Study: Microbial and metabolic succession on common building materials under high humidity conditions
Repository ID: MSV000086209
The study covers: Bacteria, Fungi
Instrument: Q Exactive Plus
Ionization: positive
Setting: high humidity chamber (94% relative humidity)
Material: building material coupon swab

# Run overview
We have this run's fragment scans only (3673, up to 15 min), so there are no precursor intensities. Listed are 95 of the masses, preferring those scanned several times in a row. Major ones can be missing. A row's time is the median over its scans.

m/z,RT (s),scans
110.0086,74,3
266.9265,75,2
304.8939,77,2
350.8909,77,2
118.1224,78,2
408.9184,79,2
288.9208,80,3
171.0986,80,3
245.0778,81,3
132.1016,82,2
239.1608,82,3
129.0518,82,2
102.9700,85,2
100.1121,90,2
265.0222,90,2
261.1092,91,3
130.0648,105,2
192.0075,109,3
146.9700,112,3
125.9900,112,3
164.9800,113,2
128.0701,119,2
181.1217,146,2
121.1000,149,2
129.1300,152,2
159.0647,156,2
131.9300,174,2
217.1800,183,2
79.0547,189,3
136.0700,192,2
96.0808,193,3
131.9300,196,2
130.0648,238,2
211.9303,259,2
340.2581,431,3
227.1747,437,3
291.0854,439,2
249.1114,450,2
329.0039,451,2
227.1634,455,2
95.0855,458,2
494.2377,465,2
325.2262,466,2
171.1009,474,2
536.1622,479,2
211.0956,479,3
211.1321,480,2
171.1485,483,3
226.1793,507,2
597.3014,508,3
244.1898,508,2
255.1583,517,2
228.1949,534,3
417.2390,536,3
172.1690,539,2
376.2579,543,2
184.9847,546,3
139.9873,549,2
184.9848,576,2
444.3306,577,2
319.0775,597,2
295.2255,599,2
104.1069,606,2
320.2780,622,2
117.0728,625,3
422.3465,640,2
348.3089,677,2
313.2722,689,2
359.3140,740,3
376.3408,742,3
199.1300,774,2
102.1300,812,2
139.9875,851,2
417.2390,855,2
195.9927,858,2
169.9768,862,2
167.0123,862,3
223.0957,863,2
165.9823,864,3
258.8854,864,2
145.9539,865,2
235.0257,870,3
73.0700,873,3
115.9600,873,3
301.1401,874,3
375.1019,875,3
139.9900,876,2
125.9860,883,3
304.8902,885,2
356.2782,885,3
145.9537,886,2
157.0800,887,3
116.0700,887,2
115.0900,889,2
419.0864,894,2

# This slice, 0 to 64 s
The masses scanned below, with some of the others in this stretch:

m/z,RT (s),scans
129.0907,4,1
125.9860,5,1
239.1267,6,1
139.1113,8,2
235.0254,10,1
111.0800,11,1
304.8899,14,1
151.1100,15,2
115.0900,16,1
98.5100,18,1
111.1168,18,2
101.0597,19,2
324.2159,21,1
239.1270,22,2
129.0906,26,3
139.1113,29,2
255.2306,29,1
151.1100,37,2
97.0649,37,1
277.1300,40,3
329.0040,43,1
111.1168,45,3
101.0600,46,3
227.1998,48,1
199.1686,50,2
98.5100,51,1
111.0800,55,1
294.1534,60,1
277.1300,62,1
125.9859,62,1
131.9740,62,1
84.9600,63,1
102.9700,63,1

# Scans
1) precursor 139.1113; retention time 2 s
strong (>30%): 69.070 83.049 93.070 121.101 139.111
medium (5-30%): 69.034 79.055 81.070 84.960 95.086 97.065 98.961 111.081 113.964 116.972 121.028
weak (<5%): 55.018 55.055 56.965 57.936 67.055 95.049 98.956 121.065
The ion is C9H15O+. (p = 1.00).
Peak assignments: 139.111 precursor; 121.101 C9H13+ loss of H2O; 111.081 C7H11O+ loss of C2H4; 97.065 C6H9O+ loss of C3H6; 95.086 C7H11+ loss of C2H4O; 93.070 C7H9+ loss of C2H6O; 83.049 C5H7O+ loss of C4H8; 81.070 C6H9+ loss of C3H6O; 79.055 C6H7+ loss of C3H8O; 69.070 C5H9+ loss of C4H6O; 69.034 C4H5O+ loss of C5H10
Ranked candidates for C9H14O [M+H]+: 2,4-Nonadienal, CCCCC=CC=CC=O 0.09; Isophorone, CC1=CC(=O)CC(C)(C)C1 0.09; CC(C)C1C=CC(=O)CC1 0.04; other 0.78

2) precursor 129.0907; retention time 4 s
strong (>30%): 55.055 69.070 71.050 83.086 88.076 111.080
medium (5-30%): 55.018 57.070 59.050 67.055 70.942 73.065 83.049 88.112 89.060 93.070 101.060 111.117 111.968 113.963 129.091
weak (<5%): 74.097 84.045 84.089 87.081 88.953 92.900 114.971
Likely formula C7H12O2 ([M+H]+, ion C7H13O2+). (p = 0.91).
Peak assignments: 129.091 precursor; 111.080 C7H11O+ loss of H2O; 101.060 C5H9O2+ loss of C2H4; 93.070 C7H9+ loss of 2 H2O; 87.081 C5H11O+ loss of C2H2O; 83.086 C6H11+ loss of CH2O2; 83.049 C5H7O+ loss of C2H6O; 73.065 C4H9O+ loss of C3H4O; 71.050 C4H7O+ loss of C3H6O; 69.070 C5H9+ loss of C2H4O2; 67.055 C5H7+ loss of C2H6O2; 59.050 C3H7O+ loss of C4H6O; 57.070 C4H9+ loss of C3H4O2; 55.055 C4H7+ loss of C3H6O2; 55.018 C3H3O+ loss of C4H10O

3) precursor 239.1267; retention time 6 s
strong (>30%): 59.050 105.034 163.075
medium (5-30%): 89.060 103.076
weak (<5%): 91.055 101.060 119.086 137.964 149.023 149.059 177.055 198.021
Likely formula C13H18O4 ([M+H]+, ion C13H19O4+). (p = 0.98).
Peak assignments: 163.075 C10H11O2+ loss of C3H8O2; 149.059 C9H9O2+ loss of C4H10O2; 105.034 C7H5O+; 103.076 C5H11O2+; 89.060 C4H9O2+; 59.050 C3H7O+
Ranked candidates for C13H18O4 [M+H]+: 2-[2-(2-methoxyethoxy)ethoxy]-1-phenylethanone, COCCOCCOCC(=O)c1ccccc1 0.14; 1-(2-hydroxypropoxy)propan-2-yl benzoate, CC(O)COCC(C)OC(=O)c1ccccc1 0.09; other 0.77

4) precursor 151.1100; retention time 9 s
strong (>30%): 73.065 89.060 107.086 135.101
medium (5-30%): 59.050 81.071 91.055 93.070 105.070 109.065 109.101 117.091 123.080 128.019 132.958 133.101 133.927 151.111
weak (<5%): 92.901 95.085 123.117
The ion is C10H15O+. (p = 0.92).
Peak assignments: 151.111 precursor; 133.101 C10H13+ loss of H2O; 123.117 C9H15+ loss of CO; 123.080 C8H11O+ loss of C2H4; 109.101 C8H13+ loss of C2H2O; 109.065 C7H9O+ loss of C3H6; 107.086 C8H11+ loss of C2H4O; 105.070 C8H9+ loss of C2H6O; 93.070 C7H9+ loss of C3H6O; 91.055 C7H7+ loss of C3H8O; 81.071 C6H9+ loss of C4H6O; 73.065 C4H9O+ loss of C6H6; 59.050 C3H7O+ loss of C7H8

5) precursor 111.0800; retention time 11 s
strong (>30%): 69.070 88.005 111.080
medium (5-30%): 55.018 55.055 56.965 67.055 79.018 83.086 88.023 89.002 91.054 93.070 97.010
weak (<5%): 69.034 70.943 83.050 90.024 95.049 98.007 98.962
The ion is C7H11O+. (p = 0.99).
Peak assignments: 111.080 precursor; 95.049 C6H7O+ loss of CH4; 93.070 C7H9+ loss of H2O; 83.086 C6H11+ loss of CO; 83.050 C5H7O+ loss of C2H4; 69.070 C5H9+ loss of C2H2O; 67.055 C5H7+ loss of C2H4O; 55.055 C4H7+ loss of C3H4O; 55.018 C3H3O+ loss of C4H8

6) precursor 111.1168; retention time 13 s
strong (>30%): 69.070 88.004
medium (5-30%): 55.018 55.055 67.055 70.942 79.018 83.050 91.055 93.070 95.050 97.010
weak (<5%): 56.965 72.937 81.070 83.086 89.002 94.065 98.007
The ion is C8H15+. (p = 1.00).
Peak assignments: 83.086 C6H11+ loss of C2H4; 81.070 C6H9+ loss of C2H6; 69.070 C5H9+ loss of C3H6; 67.055 C5H7+ loss of C3H8; 55.055 C4H7+ loss of C4H8

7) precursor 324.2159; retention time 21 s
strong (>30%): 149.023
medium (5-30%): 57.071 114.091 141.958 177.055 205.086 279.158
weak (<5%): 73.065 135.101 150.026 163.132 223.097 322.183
Likely formula C18H26O4 ([M+NH4]+, ion C18H30NO4+). (p = 0.94). Class: Benzene and substituted derivatives.
Peak assignments: 279.158 C16H23O4+ loss of C2H7N; 177.055 C10H9O3+; 163.132 C8H19O3+; 149.023 C8H5O3+; 57.071 C4H9+

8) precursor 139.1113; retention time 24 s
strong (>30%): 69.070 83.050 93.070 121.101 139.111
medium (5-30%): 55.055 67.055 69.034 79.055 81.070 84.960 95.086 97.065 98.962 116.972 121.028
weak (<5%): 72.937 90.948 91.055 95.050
The ion is C9H15O+. (p = 1.00).
Peak assignments: 139.111 precursor; 121.101 C9H13+ loss of H2O; 97.065 C6H9O+ loss of C3H6; 95.086 C7H11+ loss of C2H4O; 95.050 C6H7O+ loss of C3H8; 93.070 C7H9+ loss of C2H6O; 83.050 C5H7O+ loss of C4H8; 81.070 C6H9+ loss of C3H6O; 79.055 C6H7+ loss of C3H8O; 69.070 C5H9+ loss of C4H6O; 69.034 C4H5O+ loss of C5H10; 67.055 C5H7+ loss of C4H8O; 55.055 C4H7+ loss of C5H8O
Ranked candidates for C9H14O [M+H]+: 2,4-Nonadienal, CCCCC=CC=CC=O 0.09; Isophorone, CC1=CC(=O)CC(C)(C)C1 0.09; CC(C)C1C=CC(=O)CC1 0.04; other 0.78

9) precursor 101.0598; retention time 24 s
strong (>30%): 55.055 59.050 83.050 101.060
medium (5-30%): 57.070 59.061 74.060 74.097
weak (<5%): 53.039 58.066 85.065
The ion is C5H9O2+. May be an in-source fragment. (p = 1.00).
Peak assignments: 101.060 precursor; 83.050 C5H7O+ loss of H2O; 59.050 C3H7O+ loss of C2H2O; 57.070 C4H9+ loss of CO2; 55.055 C4H7+ loss of CH2O2

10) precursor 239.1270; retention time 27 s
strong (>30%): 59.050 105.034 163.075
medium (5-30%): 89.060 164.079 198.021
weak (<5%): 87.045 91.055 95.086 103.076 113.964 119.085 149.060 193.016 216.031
Likely formula C13H18O4 ([M+H]+, ion C13H19O4+). (p = 0.98).
Peak assignments: 163.075 C10H11O2+ loss of C3H8O2; 105.034 C7H5O+; 103.076 C5H11O2+; 91.055 C7H7+; 89.060 C4H9O2+; 87.045 C4H7O2+; 59.050 C3H7O+
Ranked candidates for C13H18O4 [M+H]+: 2-[2-(2-methoxyethoxy)ethoxy]-1-phenylethanone, COCCOCCOCC(=O)c1ccccc1 0.14; 1-(2-hydroxypropoxy)propan-2-yl benzoate, CC(O)COCC(C)OC(=O)c1ccccc1 0.09; other 0.77

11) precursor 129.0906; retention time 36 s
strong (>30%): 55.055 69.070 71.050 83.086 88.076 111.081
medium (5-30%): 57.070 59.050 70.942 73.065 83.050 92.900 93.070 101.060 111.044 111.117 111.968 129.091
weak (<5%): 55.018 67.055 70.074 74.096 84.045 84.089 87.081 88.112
Likely formula C7H12O2 ([M+H]+, ion C7H13O2+). (p = 0.91).
Peak assignments: 129.091 precursor; 111.081 C7H11O+ loss of H2O; 101.060 C5H9O2+ loss of C2H4; 93.070 C7H9+ loss of 2 H2O; 87.081 C5H11O+ loss of C2H2O; 83.086 C6H11+ loss of CH2O2; 83.050 C5H7O+ loss of C2H6O; 73.065 C4H9O+ loss of C3H4O; 71.050 C4H7O+ loss of C3H6O; 69.070 C5H9+ loss of C2H4O2; 59.050 C3H7O+ loss of C4H6O; 57.070 C4H9+ loss of C3H4O2; 55.055 C4H7+ loss of C3H6O2; 55.018 C3H3O+ loss of C4H10O

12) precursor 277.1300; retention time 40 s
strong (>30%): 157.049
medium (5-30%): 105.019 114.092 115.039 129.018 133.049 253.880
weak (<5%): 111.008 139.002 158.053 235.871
Triethyl citrate, CCOC(=O)CC(O)(CC(=O)OCC)C(=O)OCC; C12H20O7, [M+H]+. No standard was run. (p = 0.93). Class: Carboxylic acids and derivatives.
Peak assignments: 157.049 C7H9O4+; 133.049 C5H9O4+; 129.018 C5H5O4+; 115.039 C5H7O3+; 111.008 C5H3O3+; 105.019 C3H5O4+
Ranked candidates for C12H20O7 [M+H]+: Triethyl citrate, CCOC(=O)CC(O)(CC(=O)OCC)C(=O)OCC 0.93; other 0.07

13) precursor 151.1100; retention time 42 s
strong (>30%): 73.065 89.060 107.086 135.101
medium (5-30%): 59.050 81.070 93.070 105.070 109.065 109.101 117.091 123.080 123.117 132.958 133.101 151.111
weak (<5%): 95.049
The ion is C10H15O+. (p = 0.92).
Peak assignments: 151.111 precursor; 133.101 C10H13+ loss of H2O; 123.117 C9H15+ loss of CO; 123.080 C8H11O+ loss of C2H4; 109.101 C8H13+ loss of C2H2O; 109.065 C7H9O+ loss of C3H6; 107.086 C8H11+ loss of C2H4O; 105.070 C8H9+ loss of C2H6O; 93.070 C7H9+ loss of C3H6O; 81.070 C6H9+ loss of C4H6O; 73.065 C4H9O+ loss of C6H6; 59.050 C3H7O+ loss of C7H8

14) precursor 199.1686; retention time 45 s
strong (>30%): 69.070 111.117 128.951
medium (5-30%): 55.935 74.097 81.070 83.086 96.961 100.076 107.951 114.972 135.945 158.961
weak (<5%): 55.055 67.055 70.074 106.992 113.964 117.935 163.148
Likely formula C12H22O2 ([M+H]+, ion C12H23O2+). (p = 0.94).
Peak assignments: 163.148 C12H19+ loss of 2 H2O; 111.117 C8H15+ loss of C4H8O2; 83.086 C6H11+; 81.070 C6H9+; 69.070 C5H9+; 67.055 C5H7+; 55.055 C4H7+

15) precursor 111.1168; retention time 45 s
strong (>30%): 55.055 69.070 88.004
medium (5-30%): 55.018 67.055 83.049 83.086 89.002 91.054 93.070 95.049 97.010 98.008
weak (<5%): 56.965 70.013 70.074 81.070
The ion is C8H15+. (p = 1.00).
Peak assignments: 83.086 C6H11+ loss of C2H4; 81.070 C6H9+ loss of C2H6; 69.070 C5H9+ loss of C3H6; 67.055 C5H7+ loss of C3H8; 55.055 C4H7+ loss of C4H8

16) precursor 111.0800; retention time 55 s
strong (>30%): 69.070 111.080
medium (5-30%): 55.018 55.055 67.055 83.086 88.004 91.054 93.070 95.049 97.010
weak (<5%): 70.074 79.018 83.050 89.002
The ion is C7H11O+. (p = 0.99).
Peak assignments: 111.080 precursor; 95.049 C6H7O+ loss of CH4; 93.070 C7H9+ loss of H2O; 83.086 C6H11+ loss of CO; 83.050 C5H7O+ loss of C2H4; 69.070 C5H9+ loss of C2H2O; 67.055 C5H7+ loss of C2H4O; 55.055 C4H7+ loss of C3H4O; 55.018 C3H3O+ loss of C4H8

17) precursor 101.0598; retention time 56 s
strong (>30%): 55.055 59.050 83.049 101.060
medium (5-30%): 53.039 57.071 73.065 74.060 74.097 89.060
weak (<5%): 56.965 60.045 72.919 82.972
The ion is C5H9O2+. May be an in-source fragment. (p = 1.00).
Peak assignments: 101.060 precursor; 83.049 C5H7O+ loss of H2O; 73.065 C4H9O+ loss of CO; 59.050 C3H7O+ loss of C2H2O; 57.071 C4H9+ loss of CO2; 55.055 C4H7+ loss of CH2O2; 53.039 C4H5+ loss of CH4O2

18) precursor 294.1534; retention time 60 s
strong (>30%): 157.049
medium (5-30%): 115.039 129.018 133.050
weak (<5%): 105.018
Triethyl citrate, C12H20O7, [M+NH4]+, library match (level 2). SMILES C(C(=O)OCC)C(O)(CC(=O)OCC)C(=O)OCC.
Peak assignments: 157.049 C7H9O4+; 133.050 C5H9O4+; 129.018 C5H5O4+; 115.039 C5H7O3+; 105.018 C3H5O4+

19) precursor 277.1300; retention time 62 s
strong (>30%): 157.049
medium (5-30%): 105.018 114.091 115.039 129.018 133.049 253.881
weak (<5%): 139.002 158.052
Triethyl citrate, CCOC(=O)CC(O)(CC(=O)OCC)C(=O)OCC; C12H20O7, [M+H]+. No standard was run. (p = 0.93). Class: Carboxylic acids and derivatives.
Peak assignments: 157.049 C7H9O4+; 133.049 C5H9O4+; 129.018 C5H5O4+; 115.039 C5H7O3+; 105.018 C3H5O4+
Ranked candidates for C12H20O7 [M+H]+: Triethyl citrate, CCOC(=O)CC(O)(CC(=O)OCC)C(=O)OCC 0.93; other 0.07

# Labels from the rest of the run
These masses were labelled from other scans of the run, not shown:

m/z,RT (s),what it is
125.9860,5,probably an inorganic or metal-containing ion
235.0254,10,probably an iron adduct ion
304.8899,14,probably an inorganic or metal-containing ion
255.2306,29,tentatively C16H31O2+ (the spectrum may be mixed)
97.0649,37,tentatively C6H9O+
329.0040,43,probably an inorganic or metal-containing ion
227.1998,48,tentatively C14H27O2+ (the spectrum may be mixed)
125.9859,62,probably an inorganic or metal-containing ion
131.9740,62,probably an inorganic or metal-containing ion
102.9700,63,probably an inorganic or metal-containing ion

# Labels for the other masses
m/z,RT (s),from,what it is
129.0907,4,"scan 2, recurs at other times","probably C7H12O2 [M+H]+ (perhaps background, or a peak's tail)"
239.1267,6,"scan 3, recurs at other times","probably C13H18O4 [M+H]+ (perhaps background, or a peak's tail)"
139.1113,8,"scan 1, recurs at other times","C9H15O+ (perhaps background, or a peak's tail)"
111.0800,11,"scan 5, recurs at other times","C7H11O+ (perhaps background, or a peak's tail)"
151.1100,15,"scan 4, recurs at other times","C10H15O+ (perhaps background, or a peak's tail)"
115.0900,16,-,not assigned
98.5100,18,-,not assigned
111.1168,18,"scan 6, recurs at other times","C8H15+ (perhaps background, or a peak's tail)"
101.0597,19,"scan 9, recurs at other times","C5H9O2+ (perhaps background, or a peak's tail)"
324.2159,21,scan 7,probably C18H26O4 [M+NH4]+
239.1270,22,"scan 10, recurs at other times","probably C13H18O4 [M+H]+ (perhaps background, or a peak's tail)"
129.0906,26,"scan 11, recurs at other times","probably C7H12O2 [M+H]+ (perhaps background, or a peak's tail)"
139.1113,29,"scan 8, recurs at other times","C9H15O+ (perhaps background, or a peak's tail)"
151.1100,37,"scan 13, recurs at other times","C10H15O+ (perhaps background, or a peak's tail)"
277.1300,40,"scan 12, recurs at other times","Triethyl citrate, C12H20O7 [M+H]+, usually a lab contaminant (perhaps background, or a peak's tail)"
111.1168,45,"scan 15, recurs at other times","C8H15+ (perhaps background, or a peak's tail)"
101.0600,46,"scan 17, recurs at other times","C5H9O2+ (perhaps background, or a peak's tail)"
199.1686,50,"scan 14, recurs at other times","probably C12H22O2 [M+H]+ (perhaps background, or a peak's tail)"
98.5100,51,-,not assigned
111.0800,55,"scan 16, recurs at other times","C7H11O+ (perhaps background, or a peak's tail)"
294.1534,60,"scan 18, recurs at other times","putatively Triethyl citrate, C12H20O7 [M+NH4]+, usually a lab contaminant (perhaps background, or a peak's tail)"
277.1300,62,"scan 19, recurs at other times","Triethyl citrate, C12H20O7 [M+H]+, usually a lab contaminant (perhaps background, or a peak's tail)"
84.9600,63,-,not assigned